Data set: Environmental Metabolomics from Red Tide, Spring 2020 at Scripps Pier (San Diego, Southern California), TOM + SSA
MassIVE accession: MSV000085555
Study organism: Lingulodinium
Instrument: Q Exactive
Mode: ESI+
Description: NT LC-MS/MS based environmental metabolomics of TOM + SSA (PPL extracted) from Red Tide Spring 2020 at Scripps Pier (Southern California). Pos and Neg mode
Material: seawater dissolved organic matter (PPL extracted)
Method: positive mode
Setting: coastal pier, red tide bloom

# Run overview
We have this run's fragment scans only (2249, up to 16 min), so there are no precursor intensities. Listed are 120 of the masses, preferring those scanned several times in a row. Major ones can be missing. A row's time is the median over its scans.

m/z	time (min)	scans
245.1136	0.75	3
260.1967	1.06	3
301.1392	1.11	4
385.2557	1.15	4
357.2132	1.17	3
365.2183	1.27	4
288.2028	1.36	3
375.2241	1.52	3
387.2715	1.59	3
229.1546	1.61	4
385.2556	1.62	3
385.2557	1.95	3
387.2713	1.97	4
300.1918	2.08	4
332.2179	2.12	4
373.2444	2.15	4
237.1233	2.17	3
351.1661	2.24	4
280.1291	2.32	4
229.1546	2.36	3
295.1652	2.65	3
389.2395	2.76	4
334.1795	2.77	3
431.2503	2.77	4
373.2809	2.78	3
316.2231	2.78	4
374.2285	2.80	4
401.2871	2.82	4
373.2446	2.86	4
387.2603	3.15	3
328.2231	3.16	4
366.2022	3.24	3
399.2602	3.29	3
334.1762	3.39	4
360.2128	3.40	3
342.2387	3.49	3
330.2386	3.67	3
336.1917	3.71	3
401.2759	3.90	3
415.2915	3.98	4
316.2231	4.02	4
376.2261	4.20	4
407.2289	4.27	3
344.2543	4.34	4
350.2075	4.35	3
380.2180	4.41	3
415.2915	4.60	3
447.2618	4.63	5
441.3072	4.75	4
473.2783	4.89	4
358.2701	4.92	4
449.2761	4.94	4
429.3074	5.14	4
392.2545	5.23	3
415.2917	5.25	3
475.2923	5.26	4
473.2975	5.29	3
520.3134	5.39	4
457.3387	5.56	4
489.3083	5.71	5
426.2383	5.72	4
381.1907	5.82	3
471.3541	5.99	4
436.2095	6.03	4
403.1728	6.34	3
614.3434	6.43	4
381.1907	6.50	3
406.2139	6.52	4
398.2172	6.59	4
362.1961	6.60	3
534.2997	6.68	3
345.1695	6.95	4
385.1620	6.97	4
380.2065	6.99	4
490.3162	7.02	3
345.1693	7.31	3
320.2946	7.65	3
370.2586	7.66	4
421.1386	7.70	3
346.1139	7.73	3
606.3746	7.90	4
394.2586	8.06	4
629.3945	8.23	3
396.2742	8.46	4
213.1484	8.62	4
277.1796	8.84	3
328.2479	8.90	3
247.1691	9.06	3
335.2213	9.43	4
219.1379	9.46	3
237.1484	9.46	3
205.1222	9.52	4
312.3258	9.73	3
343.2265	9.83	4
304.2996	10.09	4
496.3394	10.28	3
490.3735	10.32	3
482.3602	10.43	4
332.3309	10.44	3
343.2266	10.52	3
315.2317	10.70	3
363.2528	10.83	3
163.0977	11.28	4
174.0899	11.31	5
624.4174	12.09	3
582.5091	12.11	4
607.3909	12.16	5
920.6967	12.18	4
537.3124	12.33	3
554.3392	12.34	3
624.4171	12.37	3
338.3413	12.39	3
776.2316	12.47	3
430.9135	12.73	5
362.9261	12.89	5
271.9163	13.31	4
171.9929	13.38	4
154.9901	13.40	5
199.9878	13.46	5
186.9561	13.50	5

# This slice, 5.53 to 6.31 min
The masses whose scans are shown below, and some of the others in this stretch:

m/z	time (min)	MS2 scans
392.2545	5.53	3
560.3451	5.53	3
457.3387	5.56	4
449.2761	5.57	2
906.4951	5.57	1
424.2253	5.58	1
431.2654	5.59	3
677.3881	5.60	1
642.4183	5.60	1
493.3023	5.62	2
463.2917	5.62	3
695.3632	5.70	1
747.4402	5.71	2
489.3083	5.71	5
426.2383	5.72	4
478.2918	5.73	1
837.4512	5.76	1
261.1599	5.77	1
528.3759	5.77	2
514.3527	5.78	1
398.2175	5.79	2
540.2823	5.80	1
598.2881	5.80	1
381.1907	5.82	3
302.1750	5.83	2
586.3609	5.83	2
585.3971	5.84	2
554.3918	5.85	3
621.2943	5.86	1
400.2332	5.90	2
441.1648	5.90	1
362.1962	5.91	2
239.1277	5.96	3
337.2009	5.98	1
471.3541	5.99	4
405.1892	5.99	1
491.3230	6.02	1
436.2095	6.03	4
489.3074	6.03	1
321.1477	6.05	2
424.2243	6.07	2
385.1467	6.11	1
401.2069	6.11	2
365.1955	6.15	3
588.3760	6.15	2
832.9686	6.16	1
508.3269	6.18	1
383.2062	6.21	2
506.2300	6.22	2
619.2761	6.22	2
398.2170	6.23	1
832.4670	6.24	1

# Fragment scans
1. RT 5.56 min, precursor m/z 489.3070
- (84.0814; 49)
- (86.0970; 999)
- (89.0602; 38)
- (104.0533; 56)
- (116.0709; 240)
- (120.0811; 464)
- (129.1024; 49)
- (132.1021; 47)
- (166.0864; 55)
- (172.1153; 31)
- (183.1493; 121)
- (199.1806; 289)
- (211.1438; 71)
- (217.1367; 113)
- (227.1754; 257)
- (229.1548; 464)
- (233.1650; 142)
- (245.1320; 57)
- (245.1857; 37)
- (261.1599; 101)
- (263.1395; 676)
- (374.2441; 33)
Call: Likely formula C26H40N4O5 ([M+H]+, ion C26H41N4O5+). This scan alone may not settle the call.
Peak formulas, by exact mass: 263.1395 C14H19N2O3+; 261.1599 C15H21N2O2+; 245.1320 C19H17+; 233.1650 C14H21N2O+; 229.1548 C11H21N2O3+; 227.1754 C12H23N2O2+; 211.1438 C11H19N2O2+; 199.1806 C11H23N2O+; 183.1493 C10H19N2O+; 166.0864 C9H12NO2+; 132.1021 C6H14NO2+; 116.0709 C5H10NO2+; 86.0970 C5H12N+; 84.0814 C5H10N+

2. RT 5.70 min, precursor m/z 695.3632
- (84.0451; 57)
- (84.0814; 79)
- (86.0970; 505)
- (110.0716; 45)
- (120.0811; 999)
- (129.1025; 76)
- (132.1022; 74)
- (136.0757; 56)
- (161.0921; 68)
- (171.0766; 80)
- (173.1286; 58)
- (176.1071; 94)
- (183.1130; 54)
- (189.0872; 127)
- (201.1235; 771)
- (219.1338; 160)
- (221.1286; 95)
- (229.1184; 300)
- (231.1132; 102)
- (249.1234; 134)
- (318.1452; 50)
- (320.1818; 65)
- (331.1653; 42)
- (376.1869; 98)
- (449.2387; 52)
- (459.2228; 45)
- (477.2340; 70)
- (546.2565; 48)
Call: Fragments with one fitting formula: 173.1286 C8H17N2O2+, 171.0766 C7H11N2O3+, 161.0921 C6H13N2O3+, 136.0757 C8H10NO+, 132.1022 C6H14NO2+, 86.0970 C5H12N+, 84.0814 C5H10N+. Commonly read as 86.0970 (leucine or isoleucine immonium), though other structures fit.

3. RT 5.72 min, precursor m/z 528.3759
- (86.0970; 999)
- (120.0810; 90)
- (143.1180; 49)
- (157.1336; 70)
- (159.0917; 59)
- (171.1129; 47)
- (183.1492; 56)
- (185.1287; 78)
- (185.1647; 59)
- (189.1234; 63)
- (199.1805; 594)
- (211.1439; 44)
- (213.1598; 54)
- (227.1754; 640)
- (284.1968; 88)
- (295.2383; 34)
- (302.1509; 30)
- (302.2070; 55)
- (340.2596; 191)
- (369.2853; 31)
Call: Tentatively CC(C)CC(N)C(=O)NC(C(=O)NC(C)C(=O)NC(CC(C)C)C(=O)NC(CC(C)C)C(=O)O)C(C)C or a related isomer (C26H49N5O6, [M+H]+).
Peak formulas, by exact mass: 340.2596 C18H34N3O3+ loss of C8H16N2O3; 302.2070 C14H28N3O4+; 284.1968 C14H26N3O3+; 227.1754 C12H23N2O2+; 213.1598 C11H21N2O2+; 211.1439 C11H19N2O2+; 199.1805 C11H23N2O+; 189.1234 C8H17N2O3+; 185.1647 C10H21N2O+; 185.1287 C9H17N2O2+; 183.1492 C10H19N2O+; 171.1129 C8H15N2O2+; 159.0917 C10H11N2+; 157.1336 C8H17N2O+; 143.1180 C7H15N2O+; 86.0970 C5H12N+

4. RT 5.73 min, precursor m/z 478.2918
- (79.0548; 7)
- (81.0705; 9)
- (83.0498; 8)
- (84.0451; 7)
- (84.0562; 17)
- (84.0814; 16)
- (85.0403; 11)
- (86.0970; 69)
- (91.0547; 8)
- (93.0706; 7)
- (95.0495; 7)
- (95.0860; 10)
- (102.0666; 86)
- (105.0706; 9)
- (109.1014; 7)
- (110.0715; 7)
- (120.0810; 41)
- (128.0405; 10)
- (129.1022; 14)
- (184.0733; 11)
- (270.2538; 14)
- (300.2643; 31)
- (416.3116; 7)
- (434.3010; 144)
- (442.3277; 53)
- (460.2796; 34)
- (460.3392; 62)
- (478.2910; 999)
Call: Ion formula probably C25H40N3O6+. This scan alone may not settle the call.
Peak formulas, by exact mass: 478.2910 precursor; 434.3010 C24H40N3O4+ loss of CO2; 300.2643 C16H34N3O2+ loss of C9H6O4; 270.2538 C15H32N3O+; 110.0715 C5H8N3+; 109.1014 C8H13+; 105.0706 C8H9+; 102.0666 C3H8N3O+; 95.0860 C7H11+; 95.0495 C6H7O+; 93.0706 C7H9+; 91.0547 C7H7+; 86.0970 C5H12N+; 85.0403 C3H5N2O+; 84.0814 C5H10N+; 84.0562 C3H6N3+; 84.0451 C4H6NO+; 83.0498 C5H7O+; 81.0705 C6H9+; 79.0548 C6H7+

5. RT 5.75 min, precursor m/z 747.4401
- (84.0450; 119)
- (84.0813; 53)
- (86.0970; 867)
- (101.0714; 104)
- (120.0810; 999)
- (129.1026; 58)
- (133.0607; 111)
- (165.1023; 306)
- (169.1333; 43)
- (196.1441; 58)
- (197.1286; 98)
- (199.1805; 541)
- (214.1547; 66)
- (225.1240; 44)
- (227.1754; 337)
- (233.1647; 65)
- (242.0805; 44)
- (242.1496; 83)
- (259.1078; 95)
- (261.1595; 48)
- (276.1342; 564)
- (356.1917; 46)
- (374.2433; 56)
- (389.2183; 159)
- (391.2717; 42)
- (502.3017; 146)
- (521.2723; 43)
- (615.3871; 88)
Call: Likely formula C36H58N8O9 ([M+H]+, ion C36H59N8O9+). Likely class: Polypeptides.
Peak formulas, by exact mass: 615.3871 C32H51N6O6+ loss of C4H8N2O3; 521.2723 C24H37N6O7+; 502.3017 C25H44NO9+; 391.2717 C21H35N4O3+; 356.1917 C14H30NO9+; 276.1342 C14H18N3O3+; 261.1595 C15H21N2O2+; 259.1078 C14H15N2O3+; 242.1496 C11H20N3O3+; 233.1647 C14H21N2O+; 227.1754 C12H23N2O2+; 225.1240 C11H17N2O3+; 214.1547 C10H20N3O2+; 199.1805 C11H23N2O+; 197.1286 C10H17N2O2+; 196.1441 C10H18N3O+; 169.1333 C9H17N2O+; 165.1023 C9H13N2O+; 133.0607 C4H9N2O3+; 101.0714 C4H9N2O+; 86.0970 C5H12N+; 84.0813 C5H10N+; 84.0450 C4H6NO+

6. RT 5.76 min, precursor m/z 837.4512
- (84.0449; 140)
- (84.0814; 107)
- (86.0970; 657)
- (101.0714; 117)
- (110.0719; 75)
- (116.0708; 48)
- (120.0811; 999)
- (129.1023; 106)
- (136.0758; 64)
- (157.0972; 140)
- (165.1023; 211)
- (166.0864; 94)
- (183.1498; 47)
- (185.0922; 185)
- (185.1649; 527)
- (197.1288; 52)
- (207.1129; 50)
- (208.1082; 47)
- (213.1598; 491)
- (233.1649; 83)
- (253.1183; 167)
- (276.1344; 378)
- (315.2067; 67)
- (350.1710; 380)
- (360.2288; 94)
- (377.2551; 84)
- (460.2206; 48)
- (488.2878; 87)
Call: Fragments with one fitting formula: 165.1023 C9H13N2O+, 157.0972 C7H13N2O2+, 136.0758 C8H10NO+, 110.0719 C5H8N3+, 101.0714 C4H9N2O+, 86.0970 C5H12N+, 84.0814 C5H10N+, 84.0449 C4H6NO+.

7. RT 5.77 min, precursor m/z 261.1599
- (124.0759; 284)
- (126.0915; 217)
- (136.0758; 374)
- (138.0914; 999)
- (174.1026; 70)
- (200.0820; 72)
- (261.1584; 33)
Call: Likely formula C15H20N2O2 ([M+H]+, ion C15H21N2O2+).
Peak formulas, by exact mass: 261.1584 precursor; 138.0914 C8H12NO+ loss of C7H9NO; 136.0758 C8H10NO+ loss of C7H11NO; 126.0915 C7H12NO+ loss of C8H9NO; 124.0759 C7H10NO+ loss of C8H11NO

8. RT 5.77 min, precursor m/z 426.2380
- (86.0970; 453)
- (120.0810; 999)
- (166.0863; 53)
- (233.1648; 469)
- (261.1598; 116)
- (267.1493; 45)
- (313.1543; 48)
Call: Likely formula C24H31N3O4 ([M+H]+, ion C24H32N3O4+).
Candidates for C24H31N3O4 [M+H]+, with the chance of each: 25% Phe-Leu-Phe, CC(C)CC(NC(=O)C(N)Cc1ccccc1)C(=O)NC(Cc1ccccc1)C(=O)O; 14% Leu-Phe-Phe, CC(C)CC(N)C(=O)NC(Cc1ccccc1)C(=O)NC(Cc1ccccc1)C(=O)O; 4% Phe-Phe-Leu, CC(C)CC(NC(=O)C(Cc1ccccc1)NC(=O)C(N)Cc1ccccc1)C(=O)O; 3% Phe-Ile-Phe, CCC(C)C(NC(=O)C(N)Cc1ccccc1)C(=O)NC(Cc1ccccc1)C(=O)O; 54% something else
Peak formulas, by exact mass: 313.1543 C18H21N2O3+ loss of C6H11NO; 267.1493 C17H19N2O+ loss of C7H13NO3; 261.1598 C15H21N2O2+ loss of C9H11NO2; 233.1648 C14H21N2O+ loss of C10H11NO3; 166.0863 C9H12NO2+; 86.0970 C5H12N+

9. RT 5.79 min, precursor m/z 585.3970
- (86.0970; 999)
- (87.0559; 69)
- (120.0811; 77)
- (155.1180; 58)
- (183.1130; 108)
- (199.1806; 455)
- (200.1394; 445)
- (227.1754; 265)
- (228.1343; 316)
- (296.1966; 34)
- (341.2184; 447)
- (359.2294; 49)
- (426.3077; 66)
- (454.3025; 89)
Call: Likely formula C28H52N6O7 ([M+H]+, ion C28H53N6O7+).
Peak formulas, by exact mass: 454.3025 C22H40N5O5+ loss of C6H13NO2; 426.3077 C21H40N5O4+ loss of C7H13NO3; 359.2294 C16H31N4O5+; 341.2184 C16H29N4O4+; 228.1343 C10H18N3O3+; 227.1754 C12H23N2O2+; 200.1394 C9H18N3O2+; 199.1806 C11H23N2O+; 183.1130 C9H15N2O2+; 155.1180 C8H15N2O+; 87.0559 C3H7N2O+; 86.0970 C5H12N+

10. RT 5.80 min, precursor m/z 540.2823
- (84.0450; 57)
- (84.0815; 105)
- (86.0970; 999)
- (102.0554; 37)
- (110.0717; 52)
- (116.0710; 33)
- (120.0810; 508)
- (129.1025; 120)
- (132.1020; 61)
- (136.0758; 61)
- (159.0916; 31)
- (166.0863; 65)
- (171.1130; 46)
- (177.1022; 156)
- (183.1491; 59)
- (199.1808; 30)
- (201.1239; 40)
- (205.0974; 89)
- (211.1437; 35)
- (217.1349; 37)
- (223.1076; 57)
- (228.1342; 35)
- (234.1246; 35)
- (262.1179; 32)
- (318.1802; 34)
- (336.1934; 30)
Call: Fragments with one fitting formula: 136.0758 C8H10NO+, 132.1020 C6H14NO2+, 110.0717 C5H8N3+, 86.0970 C5H12N+, 84.0450 C4H6NO+.

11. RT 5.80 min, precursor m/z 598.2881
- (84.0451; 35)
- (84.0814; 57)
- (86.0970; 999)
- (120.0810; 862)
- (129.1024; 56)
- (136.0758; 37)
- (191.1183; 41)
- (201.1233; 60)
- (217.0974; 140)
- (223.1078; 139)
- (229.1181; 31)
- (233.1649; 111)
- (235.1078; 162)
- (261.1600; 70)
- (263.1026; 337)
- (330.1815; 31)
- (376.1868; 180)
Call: Likely formula C30H39N5O8 ([M+H]+, ion C30H40N5O8+).
Peak formulas, by exact mass: 376.1868 C19H26N3O5+; 263.1026 C13H15N2O4+; 261.1600 C15H21N2O2+; 235.1078 C12H15N2O3+; 233.1649 C14H21N2O+; 223.1078 C11H15N2O3+; 217.0974 C12H13N2O2+; 201.1233 C9H17N2O3+; 191.1183 C11H15N2O+; 86.0970 C5H12N+; 84.0814 C5H10N+

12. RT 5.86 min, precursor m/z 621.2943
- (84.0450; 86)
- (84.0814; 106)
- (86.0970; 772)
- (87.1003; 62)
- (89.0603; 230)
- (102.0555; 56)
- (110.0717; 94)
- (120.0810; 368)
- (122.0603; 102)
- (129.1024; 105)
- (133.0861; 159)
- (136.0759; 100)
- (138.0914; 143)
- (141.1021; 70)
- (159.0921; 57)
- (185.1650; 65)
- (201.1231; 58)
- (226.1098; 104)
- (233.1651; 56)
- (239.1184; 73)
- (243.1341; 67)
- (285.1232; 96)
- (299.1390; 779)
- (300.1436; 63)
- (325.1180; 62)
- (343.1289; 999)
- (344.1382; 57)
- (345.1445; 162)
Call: Likely formula C33H40N4O8 ([M+H]+, ion C33H41N4O8+).
Candidates for C33H40N4O8 [M+H]+, with the chance of each: 14% C=CC1=C(C)C(=O)NC1(O)Cc1[nH]c(Cc2[nH]c3c(c2C)C(=O)CC3=C2NC(C(=O)O)C(C)C2CCC(=O)O)c(CC)c1CO; 4% C=CC1=C(C)C(=O)NC1(O)Cc1[nH]c(Cc2[nH]c3c(c2C)C(=O)CC3=C2NC(CC(=O)O)C(C)C2CC(=O)O)c(CC)c1CO; 82% something else
Peak formulas, by exact mass: 345.1445 C18H21N2O5+; 343.1289 C18H19N2O5+; 325.1180 C18H17N2O4+; 299.1390 C17H19N2O3+; 285.1232 C16H17N2O3+; 243.1341 C11H19N2O4+; 239.1184 C15H15N2O+; 233.1651 C14H21N2O+; 226.1098 C14H14N2O+•; 201.1231 C9H17N2O3+; 185.1650 C10H21N2O+; 159.0921 C10H11N2+; 141.1021 C7H13N2O+; 138.0914 C8H12NO+; 136.0759 C8H10NO+; 122.0603 C7H8NO+; 110.0717 C5H8N3+; 102.0555 C4H8NO2+; 86.0970 C5H12N+; 84.0814 C5H10N+; 84.0450 C4H6NO+

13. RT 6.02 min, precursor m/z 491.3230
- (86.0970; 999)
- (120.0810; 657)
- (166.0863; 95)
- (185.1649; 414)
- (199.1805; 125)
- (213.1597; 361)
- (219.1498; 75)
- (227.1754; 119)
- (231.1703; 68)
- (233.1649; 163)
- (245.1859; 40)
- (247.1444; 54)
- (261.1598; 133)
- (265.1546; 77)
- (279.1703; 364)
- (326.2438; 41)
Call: Tentatively CC(C)CC(N)C(=O)NC(CC(C)C)C(=O)NC(C(=O)NC(Cc1ccccc1)C(=O)O)C(C)C or a related isomer (C26H42N4O5, [M+H]+).
Peak formulas, by exact mass: 326.2438 C17H32N3O3+ loss of C9H11NO2; 279.1703 C15H23N2O3+; 265.1546 C14H21N2O3+; 261.1598 C15H21N2O2+; 247.1444 C14H19N2O2+; 233.1649 C14H21N2O+; 231.1703 C11H23N2O3+; 227.1754 C12H23N2O2+; 219.1498 C13H19N2O+; 213.1597 C11H21N2O2+; 199.1805 C11H23N2O+; 185.1649 C10H21N2O+; 166.0863 C9H12NO2+; 86.0970 C5H12N+

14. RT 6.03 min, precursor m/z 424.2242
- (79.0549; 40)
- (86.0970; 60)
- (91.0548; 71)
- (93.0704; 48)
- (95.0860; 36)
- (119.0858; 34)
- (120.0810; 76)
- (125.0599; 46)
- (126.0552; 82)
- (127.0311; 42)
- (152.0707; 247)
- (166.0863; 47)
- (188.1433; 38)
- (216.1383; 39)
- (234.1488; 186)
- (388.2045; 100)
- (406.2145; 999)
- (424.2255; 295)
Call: Likely formula C23H34ClNO4 ([M+H]+, ion C23H35ClNO4+).
Peak formulas, by exact mass: 424.2255 precursor; 406.2145 C23H33ClNO3+ loss of H2O; 388.2045 C23H31ClNO2+ loss of 2 H2O; 234.1488 C14H20NO2+ loss of C9H15ClO2; 166.0863 C9H12NO2+; 152.0707 C8H10NO2+; 127.0311 C7H8Cl+; 126.0552 C6H8NO2+; 125.0599 C7H9O2+; 93.0704 C7H9+; 91.0548 C7H7+; 86.0970 C5H12N+; 79.0549 C6H7+

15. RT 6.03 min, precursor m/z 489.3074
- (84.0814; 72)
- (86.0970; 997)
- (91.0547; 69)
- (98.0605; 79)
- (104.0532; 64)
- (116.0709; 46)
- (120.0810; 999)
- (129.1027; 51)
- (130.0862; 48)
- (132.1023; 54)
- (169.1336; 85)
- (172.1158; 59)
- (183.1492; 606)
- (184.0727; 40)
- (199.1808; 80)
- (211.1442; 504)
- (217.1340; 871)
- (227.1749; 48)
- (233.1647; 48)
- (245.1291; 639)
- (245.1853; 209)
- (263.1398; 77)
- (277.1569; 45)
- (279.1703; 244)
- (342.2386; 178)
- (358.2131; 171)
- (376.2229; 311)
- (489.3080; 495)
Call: Likely formula C26H40N4O5 ([M+H]+, ion C26H41N4O5+). Likely class: Polypeptides. This scan alone may not settle the call.
Peak formulas, by exact mass: 489.3080 precursor; 376.2229 C20H30N3O4+ loss of C6H11NO; 358.2131 C20H28N3O3+ loss of C6H13NO2; 342.2386 C17H32N3O4+ loss of C9H9NO; 279.1703 C15H23N2O3+; 263.1398 C14H19N2O3+; 245.1291 C14H17N2O2+; 233.1647 C14H21N2O+; 227.1749 C12H23N2O2+; 217.1340 C13H17N2O+; 211.1442 C11H19N2O2+; 199.1808 C11H23N2O+; 183.1492 C10H19N2O+; 169.1336 C9H17N2O+; 132.1023 C6H14NO2+; 130.0862 C6H12NO2+; 116.0709 C5H10NO2+; 98.0605 C5H8NO+; 91.0547 C7H7+; 86.0970 C5H12N+; 84.0814 C5H10N+

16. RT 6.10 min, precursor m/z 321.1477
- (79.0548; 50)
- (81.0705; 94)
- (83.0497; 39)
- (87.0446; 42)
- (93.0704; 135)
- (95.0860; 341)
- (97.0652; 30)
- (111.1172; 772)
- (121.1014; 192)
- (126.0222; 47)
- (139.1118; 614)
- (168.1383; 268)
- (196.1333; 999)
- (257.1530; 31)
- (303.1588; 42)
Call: Ion formula probably C13H25N2O5S+.
Candidates for C13H24N2O5S [M+H]+, with the chance of each: 14% CCCCCCC=CC(=O)NCC(=O)NCCS(=O)(=O)O (in silico); 86% something else
Peak formulas, by exact mass: 196.1333 C11H18NO2+ loss of C2H7NO3S; 168.1383 C10H18NO+ loss of C3H7NO4S; 139.1118 C9H15O+ loss of C4H10N2O4S; 126.0222 C2H8NO3S+ loss of C11H17NO2; 121.1014 C9H13+; 111.1172 C8H15+; 95.0860 C7H11+; 93.0704 C7H9+; 87.0446 C4H7O2+; 81.0705 C6H9+; 79.0548 C6H7+

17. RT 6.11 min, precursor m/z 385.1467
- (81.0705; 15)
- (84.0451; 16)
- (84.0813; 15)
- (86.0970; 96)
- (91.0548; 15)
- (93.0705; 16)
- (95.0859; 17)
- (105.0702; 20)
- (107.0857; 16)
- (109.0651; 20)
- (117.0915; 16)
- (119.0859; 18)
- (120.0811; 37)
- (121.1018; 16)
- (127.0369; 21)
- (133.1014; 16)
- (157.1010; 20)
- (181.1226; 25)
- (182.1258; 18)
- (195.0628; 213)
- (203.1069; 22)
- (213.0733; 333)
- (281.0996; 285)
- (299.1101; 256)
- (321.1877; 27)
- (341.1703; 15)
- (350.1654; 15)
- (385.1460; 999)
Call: Fragments with one fitting formula: 157.1010 C12H13+, 119.0859 C9H11+, 109.0651 C7H9O+, 105.0702 C8H9+, 95.0859 C7H11+, 86.0970 C5H12N+. Commonly read as 86.0970 (leucine or isoleucine immonium), though other structures fit.

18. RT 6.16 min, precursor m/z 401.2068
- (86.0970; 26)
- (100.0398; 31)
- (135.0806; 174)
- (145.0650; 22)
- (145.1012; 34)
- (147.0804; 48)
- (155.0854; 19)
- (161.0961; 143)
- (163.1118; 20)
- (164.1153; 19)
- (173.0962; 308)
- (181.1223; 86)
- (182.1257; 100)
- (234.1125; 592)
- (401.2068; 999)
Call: Likely formula C22H28N2O5 ([M+H]+, ion C22H29N2O5+). This scan alone may not settle the call.
Candidates for C22H28N2O5 [M+H]+, with the chance of each: 16% CC(Cc1ccc(OCC2CNC(=O)O2)cc1)NCC(O)COc1ccccc1 (in silico); 84% something else
Peak formulas, by exact mass: 401.2068 precursor; 234.1125 C13H16NO3+ loss of C9H13NO2; 181.1223 C11H17O2+; 173.0962 C12H13O+; 161.0961 C11H13O+; 147.0804 C10H11O+; 145.1012 C11H13+; 135.0806 C9H11O+; 100.0398 C4H6NO2+; 86.0970 C5H12N+

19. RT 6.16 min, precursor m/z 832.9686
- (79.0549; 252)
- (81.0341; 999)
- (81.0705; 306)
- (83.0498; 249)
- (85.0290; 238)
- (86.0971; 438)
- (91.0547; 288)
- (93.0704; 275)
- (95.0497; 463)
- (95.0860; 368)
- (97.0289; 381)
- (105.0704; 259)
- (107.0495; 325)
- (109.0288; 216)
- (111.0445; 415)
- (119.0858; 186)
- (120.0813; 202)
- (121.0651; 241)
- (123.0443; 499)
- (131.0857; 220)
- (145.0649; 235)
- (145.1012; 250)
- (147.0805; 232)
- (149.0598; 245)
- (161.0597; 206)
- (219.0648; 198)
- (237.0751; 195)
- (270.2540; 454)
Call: Fragments with one fitting formula: 147.0805 C10H11O+, 145.1012 C11H13+, 131.0857 C10H11+, 123.0443 C7H7O2+, 121.0651 C8H9O+, 119.0858 C9H11+, 111.0445 C6H7O2+, 109.0288 C6H5O2+, 107.0495 C7H7O+, 105.0704 C8H9+, 97.0289 C5H5O2+, 95.0860 C7H11+, 95.0497 C6H7O+, 93.0704 C7H9+, 91.0547 C7H7+, 85.0290 C4H5O2+, 83.0498 C5H7O+, 81.0705 C6H9+. Commonly read as 91.0547 (benzyl or tropylium), though other structures fit.

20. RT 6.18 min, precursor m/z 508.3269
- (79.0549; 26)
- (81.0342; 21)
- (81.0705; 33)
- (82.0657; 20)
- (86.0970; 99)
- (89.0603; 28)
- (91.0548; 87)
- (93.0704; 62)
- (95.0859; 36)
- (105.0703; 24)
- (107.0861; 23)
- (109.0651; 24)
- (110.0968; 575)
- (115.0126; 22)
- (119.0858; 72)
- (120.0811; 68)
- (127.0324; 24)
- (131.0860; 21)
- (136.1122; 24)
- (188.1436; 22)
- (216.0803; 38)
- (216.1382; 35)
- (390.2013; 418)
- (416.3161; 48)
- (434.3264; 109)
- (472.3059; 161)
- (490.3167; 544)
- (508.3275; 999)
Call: Likely formula C28H45NO7 ([M+H]+, ion C28H46NO7+).
Peak formulas, by exact mass: 508.3275 precursor; 490.3167 C28H44NO6+ loss of H2O; 472.3059 C28H42NO5+ loss of 2 H2O; 434.3264 C26H44NO4+ loss of C2H2O3; 416.3161 C26H42NO3+ loss of C2H4O4; 216.1382 C14H18NO+; 216.0803 C16H10N+; 136.1122 C9H14N+; 119.0858 C9H11+; 110.0968 C7H12N+; 109.0651 C7H9O+; 107.0861 C8H11+; 105.0703 C8H9+; 95.0859 C7H11+; 93.0704 C7H9+; 91.0548 C7H7+; 86.0970 C5H12N+; 81.0705 C6H9+; 79.0549 C6H7+

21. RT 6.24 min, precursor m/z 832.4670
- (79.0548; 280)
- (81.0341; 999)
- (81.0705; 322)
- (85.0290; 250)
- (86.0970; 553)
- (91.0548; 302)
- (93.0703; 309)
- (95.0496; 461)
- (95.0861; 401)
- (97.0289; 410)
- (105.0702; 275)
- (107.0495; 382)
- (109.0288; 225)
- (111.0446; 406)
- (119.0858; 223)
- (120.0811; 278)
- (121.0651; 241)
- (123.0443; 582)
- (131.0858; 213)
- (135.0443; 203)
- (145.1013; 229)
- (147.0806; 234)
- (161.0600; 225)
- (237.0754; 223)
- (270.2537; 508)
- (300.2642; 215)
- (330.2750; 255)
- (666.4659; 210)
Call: Fragments with one fitting formula: 145.1013 C11H13+, 131.0858 C10H11+, 123.0443 C7H7O2+, 121.0651 C8H9O+, 119.0858 C9H11+, 111.0446 C6H7O2+, 109.0288 C6H5O2+, 107.0495 C7H7O+, 105.0702 C8H9+, 97.0289 C5H5O2+, 95.0861 C7H11+, 95.0496 C6H7O+, 93.0703 C7H9+, 91.0548 C7H7+, 86.0970 C5H12N+, 85.0290 C4H5O2+, 81.0705 C6H9+, 81.0341 C5H5O+, 79.0548 C6H7+. Commonly read as 91.0548 (benzyl or tropylium), 86.0970 (leucine or isoleucine immonium), though other structures fit.

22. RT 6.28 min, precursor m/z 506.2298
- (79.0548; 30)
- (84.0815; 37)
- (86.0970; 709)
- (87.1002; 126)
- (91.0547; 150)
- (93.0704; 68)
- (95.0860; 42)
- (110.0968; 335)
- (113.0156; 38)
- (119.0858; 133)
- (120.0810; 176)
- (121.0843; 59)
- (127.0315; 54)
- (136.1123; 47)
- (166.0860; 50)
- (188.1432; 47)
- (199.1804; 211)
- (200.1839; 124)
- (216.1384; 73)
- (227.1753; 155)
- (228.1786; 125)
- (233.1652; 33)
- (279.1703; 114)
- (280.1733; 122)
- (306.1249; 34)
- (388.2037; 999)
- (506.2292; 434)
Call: Fragments with one fitting formula: 119.0858 C9H11+, 110.0968 C7H12N+, 93.0704 C7H9+, 91.0547 C7H7+, 86.0970 C5H12N+. Commonly read as 86.0970 (leucine or isoleucine immonium), though other structures fit.

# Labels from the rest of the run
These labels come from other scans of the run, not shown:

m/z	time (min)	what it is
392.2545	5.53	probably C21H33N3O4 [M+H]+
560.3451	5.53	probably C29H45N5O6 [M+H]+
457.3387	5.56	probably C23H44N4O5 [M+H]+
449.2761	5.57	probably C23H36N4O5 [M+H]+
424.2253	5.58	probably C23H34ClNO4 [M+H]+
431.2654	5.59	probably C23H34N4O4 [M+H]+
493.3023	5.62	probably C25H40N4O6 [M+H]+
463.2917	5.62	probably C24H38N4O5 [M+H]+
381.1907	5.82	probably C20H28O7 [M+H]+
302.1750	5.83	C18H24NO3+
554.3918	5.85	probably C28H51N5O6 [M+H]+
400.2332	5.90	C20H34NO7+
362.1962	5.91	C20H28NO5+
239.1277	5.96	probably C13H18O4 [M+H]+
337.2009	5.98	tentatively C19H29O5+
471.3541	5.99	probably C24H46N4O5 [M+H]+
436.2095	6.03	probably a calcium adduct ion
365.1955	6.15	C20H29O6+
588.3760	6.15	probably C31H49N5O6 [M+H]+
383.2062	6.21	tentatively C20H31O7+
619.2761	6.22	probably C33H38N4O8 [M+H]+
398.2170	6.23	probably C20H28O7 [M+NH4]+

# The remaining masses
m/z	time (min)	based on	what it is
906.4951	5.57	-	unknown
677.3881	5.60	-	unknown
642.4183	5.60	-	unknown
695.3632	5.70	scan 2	unknown
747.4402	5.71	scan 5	probably C36H58N8O9 [M+H]+
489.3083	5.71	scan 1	probably C26H40N4O5 [M+H]+
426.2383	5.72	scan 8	probably C24H31N3O4 [M+H]+
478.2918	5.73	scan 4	tentatively C25H40N3O6+
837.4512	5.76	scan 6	unknown
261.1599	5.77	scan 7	probably C15H20N2O2 [M+H]+
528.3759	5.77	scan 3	tentatively CC(C)CC(N)C(=O)NC(C(=O)NC(C)C(=O)NC(CC(C)C)C(=O)NC(CC(C)C)C(=O)O)C(C)C or an isomer, C26H49N5O6 [M+H]+
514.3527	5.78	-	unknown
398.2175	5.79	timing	probably [M+NH4]+ of the molecule that gives 381.1907 (C20H28O7)
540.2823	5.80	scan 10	unknown
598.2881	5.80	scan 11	probably C30H39N5O8 [M+H]+
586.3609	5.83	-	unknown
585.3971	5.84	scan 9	probably C28H52N6O7 [M+H]+
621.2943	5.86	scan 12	probably C33H40N4O8 [M+H]+
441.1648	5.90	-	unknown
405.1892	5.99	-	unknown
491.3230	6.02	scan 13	tentatively CC(C)CC(N)C(=O)NC(CC(C)C)C(=O)NC(C(=O)NC(Cc1ccccc1)C(=O)O)C(C)C or an isomer, C26H42N4O5 [M+H]+
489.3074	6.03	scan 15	probably C26H40N4O5 [M+H]+
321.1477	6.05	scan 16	tentatively C13H25N2O5S+
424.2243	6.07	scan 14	probably C23H34ClNO4 [M+H]+
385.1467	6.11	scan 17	unknown
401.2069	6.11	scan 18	probably C22H28N2O5 [M+H]+
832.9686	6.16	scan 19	unknown
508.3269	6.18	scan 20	probably C28H45NO7 [M+H]+
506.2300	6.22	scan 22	unknown
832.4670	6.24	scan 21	unknown

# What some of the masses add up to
- At 5.82 min, 2 masses probably come from one molecule, C20H28O7: 381.1907 [M+H]+ and 398.2175 [M+NH4]+.